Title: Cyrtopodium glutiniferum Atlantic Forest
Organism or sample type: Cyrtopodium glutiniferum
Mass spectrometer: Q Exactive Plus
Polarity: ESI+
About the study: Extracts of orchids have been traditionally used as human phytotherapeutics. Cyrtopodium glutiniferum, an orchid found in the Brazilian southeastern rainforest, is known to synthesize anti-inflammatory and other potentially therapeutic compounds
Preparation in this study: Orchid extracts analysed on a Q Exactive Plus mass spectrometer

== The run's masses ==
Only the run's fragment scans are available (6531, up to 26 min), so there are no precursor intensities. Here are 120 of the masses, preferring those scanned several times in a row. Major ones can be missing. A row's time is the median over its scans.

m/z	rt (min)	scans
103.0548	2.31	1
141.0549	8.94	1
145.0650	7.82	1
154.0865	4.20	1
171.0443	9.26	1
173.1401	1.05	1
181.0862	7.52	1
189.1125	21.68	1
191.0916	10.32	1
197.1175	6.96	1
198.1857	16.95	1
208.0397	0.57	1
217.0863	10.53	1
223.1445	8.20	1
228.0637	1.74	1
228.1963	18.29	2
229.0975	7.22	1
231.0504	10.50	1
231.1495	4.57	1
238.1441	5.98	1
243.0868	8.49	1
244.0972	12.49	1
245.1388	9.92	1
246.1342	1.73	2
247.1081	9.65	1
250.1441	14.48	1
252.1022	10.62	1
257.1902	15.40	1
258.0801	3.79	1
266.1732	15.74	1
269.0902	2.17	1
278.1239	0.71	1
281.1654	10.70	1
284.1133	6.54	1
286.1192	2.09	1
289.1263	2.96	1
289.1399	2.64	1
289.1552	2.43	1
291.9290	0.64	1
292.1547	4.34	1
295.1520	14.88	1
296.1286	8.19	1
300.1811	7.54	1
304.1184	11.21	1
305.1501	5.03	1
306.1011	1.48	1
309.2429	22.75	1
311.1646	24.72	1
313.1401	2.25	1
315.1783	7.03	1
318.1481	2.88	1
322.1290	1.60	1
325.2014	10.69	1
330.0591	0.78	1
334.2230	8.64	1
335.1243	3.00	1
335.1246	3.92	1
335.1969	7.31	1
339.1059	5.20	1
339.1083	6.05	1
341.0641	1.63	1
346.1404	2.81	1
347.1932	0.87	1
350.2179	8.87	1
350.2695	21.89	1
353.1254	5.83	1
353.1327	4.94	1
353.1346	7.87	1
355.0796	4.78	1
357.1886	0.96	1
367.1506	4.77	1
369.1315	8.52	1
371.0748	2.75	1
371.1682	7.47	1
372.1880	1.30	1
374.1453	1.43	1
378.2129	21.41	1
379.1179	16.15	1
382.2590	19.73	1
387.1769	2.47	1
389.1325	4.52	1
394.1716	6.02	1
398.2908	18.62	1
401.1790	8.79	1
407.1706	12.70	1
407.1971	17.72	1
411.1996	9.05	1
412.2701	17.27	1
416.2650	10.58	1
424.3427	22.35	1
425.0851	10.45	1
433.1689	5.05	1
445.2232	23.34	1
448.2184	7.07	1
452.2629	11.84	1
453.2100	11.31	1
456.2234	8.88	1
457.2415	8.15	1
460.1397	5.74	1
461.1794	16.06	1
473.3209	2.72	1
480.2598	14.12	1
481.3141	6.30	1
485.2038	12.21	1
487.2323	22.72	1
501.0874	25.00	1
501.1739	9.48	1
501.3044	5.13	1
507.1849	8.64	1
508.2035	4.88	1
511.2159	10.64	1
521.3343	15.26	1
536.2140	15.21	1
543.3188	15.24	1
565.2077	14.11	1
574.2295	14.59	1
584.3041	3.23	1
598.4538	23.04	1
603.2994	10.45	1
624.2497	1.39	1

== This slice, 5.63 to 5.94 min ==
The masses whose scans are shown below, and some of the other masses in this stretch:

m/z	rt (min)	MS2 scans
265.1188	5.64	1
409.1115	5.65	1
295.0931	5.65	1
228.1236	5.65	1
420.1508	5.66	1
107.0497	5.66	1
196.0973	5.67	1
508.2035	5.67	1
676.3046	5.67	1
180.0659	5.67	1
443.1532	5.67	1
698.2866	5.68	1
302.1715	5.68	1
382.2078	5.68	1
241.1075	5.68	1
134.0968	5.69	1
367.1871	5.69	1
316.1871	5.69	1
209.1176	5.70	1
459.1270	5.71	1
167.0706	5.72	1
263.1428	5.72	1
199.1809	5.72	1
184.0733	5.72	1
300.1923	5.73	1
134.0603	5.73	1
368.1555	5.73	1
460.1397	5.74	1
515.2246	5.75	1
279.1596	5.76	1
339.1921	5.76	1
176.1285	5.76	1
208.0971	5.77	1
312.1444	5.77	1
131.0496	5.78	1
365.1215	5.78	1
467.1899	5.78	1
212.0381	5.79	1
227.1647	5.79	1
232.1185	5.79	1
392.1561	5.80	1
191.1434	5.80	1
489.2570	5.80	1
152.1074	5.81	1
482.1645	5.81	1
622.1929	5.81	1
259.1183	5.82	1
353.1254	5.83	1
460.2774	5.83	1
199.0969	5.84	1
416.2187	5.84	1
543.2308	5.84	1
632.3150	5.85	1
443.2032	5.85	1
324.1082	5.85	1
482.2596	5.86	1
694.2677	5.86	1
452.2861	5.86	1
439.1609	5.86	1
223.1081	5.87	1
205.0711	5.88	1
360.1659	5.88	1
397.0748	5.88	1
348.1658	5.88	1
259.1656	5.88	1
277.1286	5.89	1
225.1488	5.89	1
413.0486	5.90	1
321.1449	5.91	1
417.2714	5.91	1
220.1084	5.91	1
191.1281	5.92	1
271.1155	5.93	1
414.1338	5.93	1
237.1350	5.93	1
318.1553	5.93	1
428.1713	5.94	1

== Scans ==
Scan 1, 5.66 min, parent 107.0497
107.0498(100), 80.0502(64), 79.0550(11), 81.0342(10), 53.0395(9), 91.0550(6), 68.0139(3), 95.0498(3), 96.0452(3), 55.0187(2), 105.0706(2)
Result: Composition C7H7O+; not identified further.

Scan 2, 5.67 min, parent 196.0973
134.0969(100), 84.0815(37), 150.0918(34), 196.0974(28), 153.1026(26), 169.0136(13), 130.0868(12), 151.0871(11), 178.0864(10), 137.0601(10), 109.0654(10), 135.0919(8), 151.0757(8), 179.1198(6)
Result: Composition C10H14NO3+; not identified further.
Assigned peaks:
  84.0815 C5H10N+
  109.0654 C7H9O+ (loss of C3H5NO2)
  130.0868 C6H12NO2+ (loss of C4H2O)
  134.0969 C9H12N+ (loss of CH2O3)
  137.0601 C8H9O2+ (loss of C2H5NO)
  150.0918 C9H12NO+ (loss of CH2O2)
  151.0757 C9H11O2+ (loss of CH3NO)
  178.0864 C10H12NO2+ (loss of H2O)
  196.0974 precursor

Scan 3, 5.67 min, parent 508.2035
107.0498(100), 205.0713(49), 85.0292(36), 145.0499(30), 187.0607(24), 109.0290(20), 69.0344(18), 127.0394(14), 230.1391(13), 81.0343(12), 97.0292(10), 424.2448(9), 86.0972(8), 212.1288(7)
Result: Composition C21H34NO13+; not identified further.
Assigned peaks:
  69.0344 C4H5O+
  81.0343 C5H5O+
  85.0292 C4H5O2+
  97.0292 C5H5O2+
  107.0498 C7H7O+
  109.0290 C6H5O2+
  127.0394 C6H7O3+
  145.0499 C6H9O4+
  187.0607 C8H11O5+
  205.0713 C8H13O6+
  212.1288 C11H18NO3+
  230.1391 C11H20NO4+

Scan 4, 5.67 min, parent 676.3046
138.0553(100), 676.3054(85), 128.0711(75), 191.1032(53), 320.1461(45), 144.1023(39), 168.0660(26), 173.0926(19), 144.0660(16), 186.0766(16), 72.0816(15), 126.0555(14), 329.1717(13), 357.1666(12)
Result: Ion C28H46N5O14+, likely [M+H]+ of C28H45N5O14; structure open.
Assigned peaks:
  72.0816 C4H10N+
  126.0555 C6H8NO2+
  128.0711 C6H10NO2+
  138.0553 C7H8NO2+
  144.0660 C6H10NO3+
  144.1023 C7H14NO2+
  168.0660 C8H10NO3+
  173.0926 C7H13N2O3+
  186.0766 C8H12NO4+
  191.1032 C7H15N2O4+
  320.1461 C12H22N3O7+
  329.1717 C15H25N2O6+
  676.3054 precursor
Possible structures for C28H45N5O14 [M+H]+ (probability):
  CC(=O)NC1C2OCC(O2)C(O)C1OC(C)C(=O)NC(C(=O)NC(CCC(=O)NC(CCCC(N)C(=O)O)C(=O)O)C(=O)O)C(C)C (in silico) (0.12)
  none of these (0.88)

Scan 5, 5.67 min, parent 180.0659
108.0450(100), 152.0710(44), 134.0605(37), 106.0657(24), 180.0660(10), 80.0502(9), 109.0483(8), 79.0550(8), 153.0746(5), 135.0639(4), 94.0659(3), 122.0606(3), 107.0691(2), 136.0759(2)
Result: Composition C9H10NO3+; not identified further.
Assigned peaks:
  79.0550 C6H7+
  80.0502 C5H6N+
  106.0657 C7H8N+ (loss of C2H2O3)
  108.0450 C6H6NO+ (loss of C3H4O2)
  134.0605 C8H8NO+ (loss of CH2O2)
  152.0710 C8H10NO2+ (loss of CO)
  180.0660 precursor
Possible structures (probability):
  2-[2-formyl-5-(hydroxymethyl)pyrrol-1-yl]propanoic acid, CC(C(=O)O)n1c(C=O)ccc1CO as [M+H-H2O]+ (in silico) (0.17)
  CC1C(=O)OCc2ccc(C=O)n21 as [M+H]+ (0.04)
  none of these (0.79)

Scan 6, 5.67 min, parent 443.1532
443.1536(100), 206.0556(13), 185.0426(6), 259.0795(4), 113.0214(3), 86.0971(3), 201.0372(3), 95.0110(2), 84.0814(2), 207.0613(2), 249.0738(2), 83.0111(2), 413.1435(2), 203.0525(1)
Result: Losses from the precursor: CH2O to 413.1435. Low-mass fragments fit 86.0971 C5H12N+, 84.0814 C5H10N+.

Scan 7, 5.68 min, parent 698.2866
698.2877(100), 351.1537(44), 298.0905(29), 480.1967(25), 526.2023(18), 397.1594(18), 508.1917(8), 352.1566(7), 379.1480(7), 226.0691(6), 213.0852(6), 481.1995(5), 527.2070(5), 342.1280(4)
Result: Comes out with scan 4, and together they fit one molecule, C28H45N5O14, as [M+H]+ there and [M+Na]+ here. So this ion is probably C28H45N5NaO14+.
Assigned peaks:
  213.0852 C7H14N2NaO4+
  226.0691 C8H13NNaO5+
  698.2877 precursor

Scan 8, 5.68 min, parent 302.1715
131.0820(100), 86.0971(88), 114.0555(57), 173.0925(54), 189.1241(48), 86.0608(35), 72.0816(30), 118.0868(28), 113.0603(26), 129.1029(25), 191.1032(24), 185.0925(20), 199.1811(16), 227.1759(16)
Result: Ion C13H24N3O5+, likely [M+H]+ of C13H23N3O5; structure open.
Assigned peaks:
  72.0816 C4H10N+
  86.0608 C4H8NO+
  86.0971 C5H12N+
  113.0603 C6H9O2+
  114.0555 C5H8NO2+
  118.0868 C5H12NO2+
  129.1029 C6H13N2O+
  131.0820 C5H11N2O2+
  173.0925 C7H13N2O3+
  185.0925 C8H13N2O3+
  189.1241 C8H17N2O3+
  191.1032 C7H15N2O4+
  199.1811 C11H23N2O+
  227.1759 C12H23N2O2+ (loss of CHNO3)

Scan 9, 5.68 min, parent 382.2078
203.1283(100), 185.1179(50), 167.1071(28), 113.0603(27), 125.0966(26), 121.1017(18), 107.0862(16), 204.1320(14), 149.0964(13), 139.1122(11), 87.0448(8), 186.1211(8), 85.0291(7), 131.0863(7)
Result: Ion C16H32NO9+, likely [M+NH4]+ of C16H28O9; structure open.
Assigned peaks:
  85.0291 C4H5O2+
  87.0448 C4H7O2+
  107.0862 C8H11+
  113.0603 C6H9O2+
  121.1017 C9H13+
  125.0966 C8H13O+
  131.0863 C10H11+
  139.1122 C9H15O+
  149.0964 C10H13O+
  167.1071 C10H15O2+
  185.1179 C10H17O3+
  203.1283 C10H19O4+

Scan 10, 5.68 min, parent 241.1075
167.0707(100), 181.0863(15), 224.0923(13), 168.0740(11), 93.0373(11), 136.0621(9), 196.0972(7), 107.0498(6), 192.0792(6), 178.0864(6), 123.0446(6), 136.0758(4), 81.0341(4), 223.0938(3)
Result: Ion C12H17O5+, likely [M+H]+ of C12H16O5; structure open.
Assigned peaks:
  107.0498 C7H7O+
  123.0446 C7H7O2+
  167.0707 C9H11O3+ (loss of C3H6O2)
  181.0863 C10H13O3+ (loss of C2H4O2)

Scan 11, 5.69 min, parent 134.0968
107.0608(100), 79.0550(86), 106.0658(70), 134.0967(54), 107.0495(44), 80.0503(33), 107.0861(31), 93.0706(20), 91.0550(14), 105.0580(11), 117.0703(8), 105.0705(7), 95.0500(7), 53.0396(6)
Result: Composition C9H12N+; not identified further.
Assigned peaks:
  53.0396 C4H5+ (loss of C5H7N)
  79.0550 C6H7+ (loss of C3H5N)
  80.0503 C5H6N+ (loss of C4H6)
  91.0550 C7H7+ (loss of C2H5N)
  93.0706 C7H9+ (loss of C2H3N)
  105.0580 C7H7N+•
  105.0705 C8H9+ (loss of CH3N)
  106.0658 C7H8N+ (loss of C2H4)
  107.0861 C8H11+ (loss of HCN)
  117.0703 C9H9+ (loss of NH3)
  134.0967 precursor

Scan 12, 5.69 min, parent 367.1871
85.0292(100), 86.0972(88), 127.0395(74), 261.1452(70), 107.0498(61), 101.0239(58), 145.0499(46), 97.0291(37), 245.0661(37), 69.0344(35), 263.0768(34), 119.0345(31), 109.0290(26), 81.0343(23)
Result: Ion C18H27N2O6+, likely [M+H]+ of C18H26N2O6; structure open. Class: Carboxylic acids and derivatives.
Assigned peaks:
  69.0344 C4H5O+
  81.0343 C5H5O+
  85.0292 C4H5O2+
  86.0972 C5H12N+
  97.0291 C5H5O2+
  101.0239 C4H5O3+
  107.0498 C7H7O+
  109.0290 C6H5O2+
  119.0345 C4H7O4+
  127.0395 C6H7O3+
  145.0499 C6H9O4+
  261.1452 C11H21N2O5+

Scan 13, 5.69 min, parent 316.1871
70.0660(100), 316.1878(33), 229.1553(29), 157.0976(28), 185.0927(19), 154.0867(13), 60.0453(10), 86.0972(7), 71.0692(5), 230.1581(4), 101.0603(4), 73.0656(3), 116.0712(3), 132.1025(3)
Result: [M+H]+ of C14H25N3O5; a weak lead is Ser-Pro-Ile, CCC(C)C(NC(=O)C1CCCN1C(=O)C(N)CO)C(=O)O or something close to it.
Assigned peaks:
  60.0453 C2H6NO+
  70.0660 C4H8N+
  86.0972 C5H12N+
  154.0867 C8H12NO2+
  157.0976 C7H13N2O2+
  185.0927 C8H13N2O3+
  229.1553 C11H21N2O3+ (loss of C3H5NO2)
  316.1878 precursor

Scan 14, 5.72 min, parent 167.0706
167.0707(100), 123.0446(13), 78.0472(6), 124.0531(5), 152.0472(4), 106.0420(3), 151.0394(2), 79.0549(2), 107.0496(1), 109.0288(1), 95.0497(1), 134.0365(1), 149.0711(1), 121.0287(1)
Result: Composition C9H11O3+; not identified further.
Assigned peaks:
  78.0472 C6H6+•
  79.0549 C6H7+ (loss of C3H4O3)
  95.0497 C6H7O+ (loss of C3H4O2)
  106.0420 C7H6O+•
  107.0496 C7H7O+ (loss of C2H4O2)
  109.0288 C6H5O2+ (loss of C3H6O)
  121.0287 C7H5O2+ (loss of C2H6O)
  123.0446 C7H7O2+ (loss of C2H4O)
  124.0531 C7H8O2+•
  151.0394 C8H7O3+ (loss of CH4)
  152.0472 C8H8O3+•
  167.0707 precursor
Possible structures for C9H12O4 [M+H-H2O]+ (probability):
  COc1cc(CO)cc(OC)c1O (0.12)
  none of these (0.88)

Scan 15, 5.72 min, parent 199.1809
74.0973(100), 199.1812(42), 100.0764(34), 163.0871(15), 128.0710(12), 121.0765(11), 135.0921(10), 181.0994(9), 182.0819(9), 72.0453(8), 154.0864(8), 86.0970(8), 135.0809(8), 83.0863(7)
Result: Ion C11H23N2O+, likely [M+H]+ of C11H22N2O; structure open. Class: Organic carbonic acids and derivatives.
Assigned peaks:
  72.0453 C3H6NO+
  74.0973 C4H12N+
  83.0863 C6H11+
  86.0970 C5H12N+
  100.0764 C5H10NO+ (loss of C6H13N)
  199.1812 precursor
Possible structures for C11H22N2O [M+H]+ (probability):
  3-cyclohexyl-1,1-diethylurea, CCN(CC)C(=O)NC1CCCCC1 (0.16)
  3-(cyclopentylmethyl)-1,1-diethylurea, CCN(CC)C(=O)NCC1CCCC1 (0.05)
  none of these (0.79)

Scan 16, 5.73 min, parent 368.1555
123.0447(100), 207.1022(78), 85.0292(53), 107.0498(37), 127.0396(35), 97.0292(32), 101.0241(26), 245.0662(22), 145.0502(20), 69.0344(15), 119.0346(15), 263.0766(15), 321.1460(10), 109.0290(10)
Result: Ion C14H26NO10+, likely [M+NH4]+ of C14H22O10; structure open.
Assigned peaks:
  69.0344 C4H5O+
  85.0292 C4H5O2+
  97.0292 C5H5O2+
  101.0241 C4H5O3+
  107.0498 C7H7O+
  109.0290 C6H5O2+
  119.0346 C4H7O4+
  123.0447 C7H7O2+
  127.0396 C6H7O3+
  145.0502 C6H9O4+
  207.1022 C12H15O3+
  263.0766 C10H15O8+

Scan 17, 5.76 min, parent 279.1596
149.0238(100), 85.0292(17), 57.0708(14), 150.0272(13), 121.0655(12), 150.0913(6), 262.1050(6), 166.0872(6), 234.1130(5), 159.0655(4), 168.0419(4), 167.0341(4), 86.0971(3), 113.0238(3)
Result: Ion C16H23O4+, likely [M+H]+ of C16H22O4; structure open. Class: Benzene and substituted derivatives.
Assigned peaks:
  57.0708 C4H9+
  85.0292 C4H5O2+
  121.0655 C8H9O+
  149.0238 C8H5O3+
  159.0655 C7H11O4+
  167.0341 C8H7O4+
Possible structures for C16H22O4 [M+H]+ (probability):
  Octyl hydrogen phthalate, CCCCCCCCOC(=O)c1ccccc1C(=O)O (0.10)
  Diisobutyl phthalate, CC(C)COC(=O)c1ccccc1C(=O)OCC(C)C (0.05)
  Dibutyl phthalate, CCCCOC(=O)c1ccccc1C(=O)OCCCC (0.04)
  none of these (0.81)

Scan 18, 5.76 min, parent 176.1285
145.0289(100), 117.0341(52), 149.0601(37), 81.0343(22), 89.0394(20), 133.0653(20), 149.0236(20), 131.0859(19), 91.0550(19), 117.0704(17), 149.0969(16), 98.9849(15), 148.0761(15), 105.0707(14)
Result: Best ion formula, uncertain: C8H18NO3+. Much of the strong signal is not assigned to this ion.

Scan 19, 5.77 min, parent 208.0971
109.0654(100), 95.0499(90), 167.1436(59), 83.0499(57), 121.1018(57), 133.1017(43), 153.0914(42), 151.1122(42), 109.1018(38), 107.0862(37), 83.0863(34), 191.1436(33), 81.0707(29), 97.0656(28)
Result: Composition C11H14NO3+; not identified further.
Assigned peaks:
  81.0707 C6H9+
  83.0499 C5H7O+
  83.0863 C6H11+
  95.0499 C6H7O+
  97.0656 C6H9O+
  107.0862 C8H11+
  109.0654 C7H9O+ (loss of C4H5NO2)
  109.1018 C8H13+ (loss of C3HNO3)
  121.1018 C9H13+ (loss of C2HNO3)
  133.1017 C10H13+ (loss of CHNO3)
  153.0914 C9H13O2+ (loss of C2HNO)

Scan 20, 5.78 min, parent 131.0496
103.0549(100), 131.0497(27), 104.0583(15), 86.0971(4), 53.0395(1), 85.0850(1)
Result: Composition C9H7O+; not identified further.
Assigned peaks:
  103.0549 C8H7+ (loss of CO)
  131.0497 precursor

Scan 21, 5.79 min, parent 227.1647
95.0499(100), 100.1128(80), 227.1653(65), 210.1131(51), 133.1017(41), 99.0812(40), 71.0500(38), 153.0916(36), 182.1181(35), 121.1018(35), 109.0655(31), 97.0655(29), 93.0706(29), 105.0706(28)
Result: Composition C13H23O3+; not identified further.
Assigned peaks:
  71.0500 C4H7O+
  93.0706 C7H9+
  95.0499 C6H7O+
  97.0655 C6H9O+
  99.0812 C6H11O+
  105.0706 C8H9+
  109.0655 C7H9O+
  121.1018 C9H13+
  133.1017 C10H13+
  153.0916 C9H13O2+ (loss of C4H10O)
  227.1653 precursor

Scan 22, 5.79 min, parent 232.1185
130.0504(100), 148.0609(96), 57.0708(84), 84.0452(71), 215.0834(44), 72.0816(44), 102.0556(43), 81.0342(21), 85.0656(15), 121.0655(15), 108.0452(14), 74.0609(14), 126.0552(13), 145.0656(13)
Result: Ion C10H18NO5+, likely [M+H]+ of C10H17NO5; structure open. Class: Carboxylic acids and derivatives.
Assigned peaks:
  57.0708 C4H9+
  72.0816 C4H10N+
  74.0609 C3H8NO+
  81.0342 C5H5O+
  84.0452 C4H6NO+
  85.0656 C5H9O+
  102.0556 C4H8NO2+
  108.0452 C6H6NO+
  121.0655 C8H9O+
  126.0552 C6H8NO2+
  130.0504 C5H8NO3+
  148.0609 C5H10NO4+ (loss of C5H8O)

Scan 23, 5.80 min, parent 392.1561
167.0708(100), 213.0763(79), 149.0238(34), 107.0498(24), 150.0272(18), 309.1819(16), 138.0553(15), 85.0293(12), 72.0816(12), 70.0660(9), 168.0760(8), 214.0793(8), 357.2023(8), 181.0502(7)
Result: Ion C16H26NO10+, likely [M+NH4]+ of C16H22O10; structure open.
Assigned peaks:
  85.0293 C4H5O2+
  107.0498 C7H7O+
  149.0238 C8H5O3+
  167.0708 C9H11O3+
  181.0502 C9H9O4+
  213.0763 C10H13O5+

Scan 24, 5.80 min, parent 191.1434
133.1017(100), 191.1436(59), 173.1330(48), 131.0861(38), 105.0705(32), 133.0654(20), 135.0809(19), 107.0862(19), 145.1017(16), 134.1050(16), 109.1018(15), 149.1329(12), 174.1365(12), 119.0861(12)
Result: Composition C13H19O+; not identified further.
Assigned peaks:
  105.0705 C8H9+ (loss of C5H10O)
  107.0862 C8H11+ (loss of C5H8O)
  109.1018 C8H13+ (loss of C5H6O)
  119.0861 C9H11+ (loss of C4H8O)
  131.0861 C10H11+ (loss of C3H8O)
  133.0654 C9H9O+ (loss of C4H10)
  133.1017 C10H13+ (loss of C3H6O)
  135.0809 C9H11O+ (loss of C4H8)
  145.1017 C11H13+ (loss of C2H6O)
  149.1329 C11H17+ (loss of C2H2O)
  173.1330 C13H17+ (loss of H2O)
  191.1436 precursor

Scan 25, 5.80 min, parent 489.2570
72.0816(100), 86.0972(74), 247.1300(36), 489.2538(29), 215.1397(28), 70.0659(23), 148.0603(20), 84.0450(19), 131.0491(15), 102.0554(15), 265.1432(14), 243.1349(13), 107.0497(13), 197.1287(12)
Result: Ion C21H37N4O9+, likely [M+H]+ of C21H36N4O9; structure open. Class: Polypeptides.
Assigned peaks:
  70.0659 C4H8N+
  72.0816 C4H10N+
  84.0450 C4H6NO+
  86.0972 C5H12N+
  102.0554 C4H8NO2+
  107.0497 C7H7O+
  131.0491 C9H7O+
  148.0603 C5H10NO4+
  197.1287 C10H17N2O2+
  215.1397 C10H19N2O3+
  243.1349 C11H19N2O4+
  247.1300 C10H19N2O5+
  265.1432 C13H19N3O3+•
  489.2538 precursor

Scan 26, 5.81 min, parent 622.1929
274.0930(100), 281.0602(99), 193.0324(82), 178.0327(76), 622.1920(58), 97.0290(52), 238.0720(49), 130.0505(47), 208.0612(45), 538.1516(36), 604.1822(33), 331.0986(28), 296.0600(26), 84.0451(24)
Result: Level 4: C25H28FN7O11 | [M+H]+.
Assigned peaks:
  84.0451 C4H6NO+
  97.0290 C5H5O2+
  130.0505 C5H8NO3+
  208.0612 C10H10NO4+
  238.0720 C11H12NO5+
  538.1516 C24H21FN7O7+
  604.1822 C25H27FN7O10+ (loss of H2O)
  622.1920 precursor

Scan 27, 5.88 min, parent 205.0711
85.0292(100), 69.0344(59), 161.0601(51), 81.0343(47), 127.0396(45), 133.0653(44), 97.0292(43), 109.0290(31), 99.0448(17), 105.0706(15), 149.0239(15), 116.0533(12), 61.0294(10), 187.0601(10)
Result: Composition C8H13O6+; not identified further.
Assigned peaks:
  61.0294 C2H5O2+
  69.0344 C4H5O+
  81.0343 C5H5O+
  85.0292 C4H5O2+
  97.0292 C5H5O2+
  99.0448 C5H7O2+
  109.0290 C6H5O2+
  127.0396 C6H7O3+ (loss of C2H6O3)
  187.0601 C8H11O5+ (loss of H2O)

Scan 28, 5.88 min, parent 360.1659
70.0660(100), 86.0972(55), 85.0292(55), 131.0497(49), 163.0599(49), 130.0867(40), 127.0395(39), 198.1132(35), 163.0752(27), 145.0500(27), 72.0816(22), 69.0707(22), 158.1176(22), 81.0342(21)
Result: Composition C16H26NO8+; not identified further.
Assigned peaks:
  69.0707 C5H9+
  81.0342 C5H5O+
  85.0292 C4H5O2+
  127.0395 C6H7O3+
  131.0497 C9H7O+
  145.0500 C6H9O4+
  158.1176 C8H16NO2+
  163.0752 C10H11O2+
  198.1132 C10H16NO3+

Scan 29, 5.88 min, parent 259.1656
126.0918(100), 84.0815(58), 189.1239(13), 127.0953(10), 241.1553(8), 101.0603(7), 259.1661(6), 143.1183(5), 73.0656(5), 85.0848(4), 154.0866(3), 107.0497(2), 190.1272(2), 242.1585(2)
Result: Ion C12H23N2O4+, likely [M+H]+ of C12H22N2O4; structure open. Class: Carboxylic acids and derivatives.
Assigned peaks:
  73.0656 C4H9O+
  84.0815 C5H10N+
  101.0603 C5H9O2+
  126.0918 C7H12NO+
  143.1183 C7H15N2O+
  189.1239 C8H17N2O3+ (loss of C4H6O)
  241.1553 C12H21N2O3+ (loss of H2O)
  259.1661 precursor
Possible structures for C12H22N2O4 [M+H]+ (probability):
  CCCC(=O)NC(CCCCNC(C)=O)C(=O)O (in silico) (0.20)
  CCCC(=O)NCCCCC(NC(C)=O)C(=O)O (in silico) (0.04)
  none of these (0.76)

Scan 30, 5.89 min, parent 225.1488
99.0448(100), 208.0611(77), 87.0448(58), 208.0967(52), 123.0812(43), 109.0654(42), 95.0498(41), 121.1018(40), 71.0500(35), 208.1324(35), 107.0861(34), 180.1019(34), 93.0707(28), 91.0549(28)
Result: Ion C13H21O3+, likely [M+H]+ of C13H20O3; structure open.
Assigned peaks:
  71.0500 C4H7O+
  87.0448 C4H7O2+
  91.0549 C7H7+
  93.0707 C7H9+
  95.0498 C6H7O+
  99.0448 C5H7O2+
  107.0861 C8H11+
  109.0654 C7H9O+
  121.1018 C9H13+
  123.0812 C8H11O+

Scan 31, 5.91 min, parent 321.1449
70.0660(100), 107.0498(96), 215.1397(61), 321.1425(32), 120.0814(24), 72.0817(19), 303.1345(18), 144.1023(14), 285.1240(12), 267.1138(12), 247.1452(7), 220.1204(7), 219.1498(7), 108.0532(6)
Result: Composition C16H21N2O5+; not identified further.
Assigned peaks:
  70.0660 C4H8N+
  72.0817 C4H10N+
  107.0498 C7H7O+
  120.0814 C8H10N+
  144.1023 C7H14NO2+
  219.1498 C13H19N2O+
  247.1452 C14H19N2O2+ (loss of C2H2O3)
  267.1138 C16H15N2O2+ (loss of 3 H2O)
  285.1240 C16H17N2O3+ (loss of 2 H2O)
  321.1425 precursor

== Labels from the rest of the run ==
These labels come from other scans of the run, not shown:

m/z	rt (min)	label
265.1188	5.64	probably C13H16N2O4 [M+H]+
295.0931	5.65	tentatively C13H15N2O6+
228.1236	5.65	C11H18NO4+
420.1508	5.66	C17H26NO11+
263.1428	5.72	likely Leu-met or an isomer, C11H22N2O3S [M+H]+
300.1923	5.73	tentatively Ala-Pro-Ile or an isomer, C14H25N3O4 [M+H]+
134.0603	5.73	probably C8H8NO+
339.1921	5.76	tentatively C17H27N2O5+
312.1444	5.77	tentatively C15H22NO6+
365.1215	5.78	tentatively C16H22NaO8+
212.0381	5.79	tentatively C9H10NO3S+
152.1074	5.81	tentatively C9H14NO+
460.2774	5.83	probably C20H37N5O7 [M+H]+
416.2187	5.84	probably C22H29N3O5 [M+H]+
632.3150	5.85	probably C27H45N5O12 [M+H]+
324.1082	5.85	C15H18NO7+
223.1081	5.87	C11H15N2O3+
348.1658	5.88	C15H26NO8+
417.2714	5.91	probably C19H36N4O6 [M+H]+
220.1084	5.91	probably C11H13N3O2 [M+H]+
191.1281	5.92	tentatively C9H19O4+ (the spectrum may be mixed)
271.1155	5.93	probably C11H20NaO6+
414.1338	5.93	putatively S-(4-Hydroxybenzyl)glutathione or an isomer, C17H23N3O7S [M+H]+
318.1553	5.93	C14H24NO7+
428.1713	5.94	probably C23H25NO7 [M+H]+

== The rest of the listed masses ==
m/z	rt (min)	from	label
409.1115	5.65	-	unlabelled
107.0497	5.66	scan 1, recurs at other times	probably C7H7O+ (perhaps background, or a peak's tail)
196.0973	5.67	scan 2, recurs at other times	C10H14NO3+ (perhaps background, or a peak's tail)
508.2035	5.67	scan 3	C21H34NO13+
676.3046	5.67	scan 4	probably C28H45N5O14 [M+H]+
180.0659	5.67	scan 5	C9H10NO3+
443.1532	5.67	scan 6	unlabelled
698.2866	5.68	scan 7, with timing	probably [M+Na]+ of the molecule that gives 676.3046 (C28H45N5O14)
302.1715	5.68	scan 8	probably C13H23N3O5 [M+H]+
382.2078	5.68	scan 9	probably C16H28O9 [M+NH4]+
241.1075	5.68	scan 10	probably C12H16O5 [M+H]+
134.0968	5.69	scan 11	C9H12N+
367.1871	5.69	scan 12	probably C18H26N2O6 [M+H]+
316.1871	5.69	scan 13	tentatively Ser-Pro-Ile or an isomer, C14H25N3O5 [M+H]+
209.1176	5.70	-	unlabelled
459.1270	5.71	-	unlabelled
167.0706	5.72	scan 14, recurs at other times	C9H11O3+ (perhaps background, or a peak's tail)
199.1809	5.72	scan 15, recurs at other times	probably C11H22N2O [M+H]+ (perhaps background, or a peak's tail)
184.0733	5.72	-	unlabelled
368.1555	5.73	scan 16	probably C14H22O10 [M+NH4]+
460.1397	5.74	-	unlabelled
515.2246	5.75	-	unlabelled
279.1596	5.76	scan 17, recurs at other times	probably C16H22O4 [M+H]+ (perhaps background, or a peak's tail)
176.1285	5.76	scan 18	tentatively C8H18NO3+ (the spectrum may be mixed)
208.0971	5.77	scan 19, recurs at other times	C11H14NO3+ (perhaps background, or a peak's tail)
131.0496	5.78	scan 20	C9H7O+
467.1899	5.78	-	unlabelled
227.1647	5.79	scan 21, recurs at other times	C13H23O3+ (perhaps background, or a peak's tail)
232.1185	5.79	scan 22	probably C10H17NO5 [M+H]+
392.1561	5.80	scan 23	probably C16H22O10 [M+NH4]+
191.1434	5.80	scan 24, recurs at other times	C13H19O+ (perhaps background, or a peak's tail)
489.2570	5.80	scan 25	probably C21H36N4O9 [M+H]+
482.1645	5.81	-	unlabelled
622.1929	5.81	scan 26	probably C25H28FN7O11 [M+H]+
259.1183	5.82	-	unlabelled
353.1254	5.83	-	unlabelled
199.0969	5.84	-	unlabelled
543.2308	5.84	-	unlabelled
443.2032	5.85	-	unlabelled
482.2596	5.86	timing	probably [M+Na]+ of the molecule that gives 460.2774 (C20H37N5O7)
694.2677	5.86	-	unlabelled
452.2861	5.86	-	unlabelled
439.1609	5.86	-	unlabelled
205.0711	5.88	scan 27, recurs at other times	C8H13O6+ (perhaps background, or a peak's tail)
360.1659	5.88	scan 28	C16H26NO8+
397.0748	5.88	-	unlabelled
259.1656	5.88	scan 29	probably C12H22N2O4 [M+H]+
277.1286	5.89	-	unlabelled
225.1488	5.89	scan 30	probably C13H20O3 [M+H]+
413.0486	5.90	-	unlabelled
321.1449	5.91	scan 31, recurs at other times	C16H21N2O5+ (perhaps background, or a peak's tail)
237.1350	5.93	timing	probably [M+NH4]+ of the molecule that gives 220.1084 (C11H13N3O2)

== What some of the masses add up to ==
- At 5.67 min, 2 masses probably come from one molecule, C28H45N5O14: 676.3046 [M+H]+ and 698.2866 [M+Na]+.
- At 5.83 min, 2 masses probably come from one molecule, C20H37N5O7: 460.2774 [M+H]+ and 482.2596 [M+Na]+.
- At 5.91 min, 2 masses probably come from one molecule, C11H13N3O2: 220.1084 [M+H]+ and 237.1350 [M+NH4]+.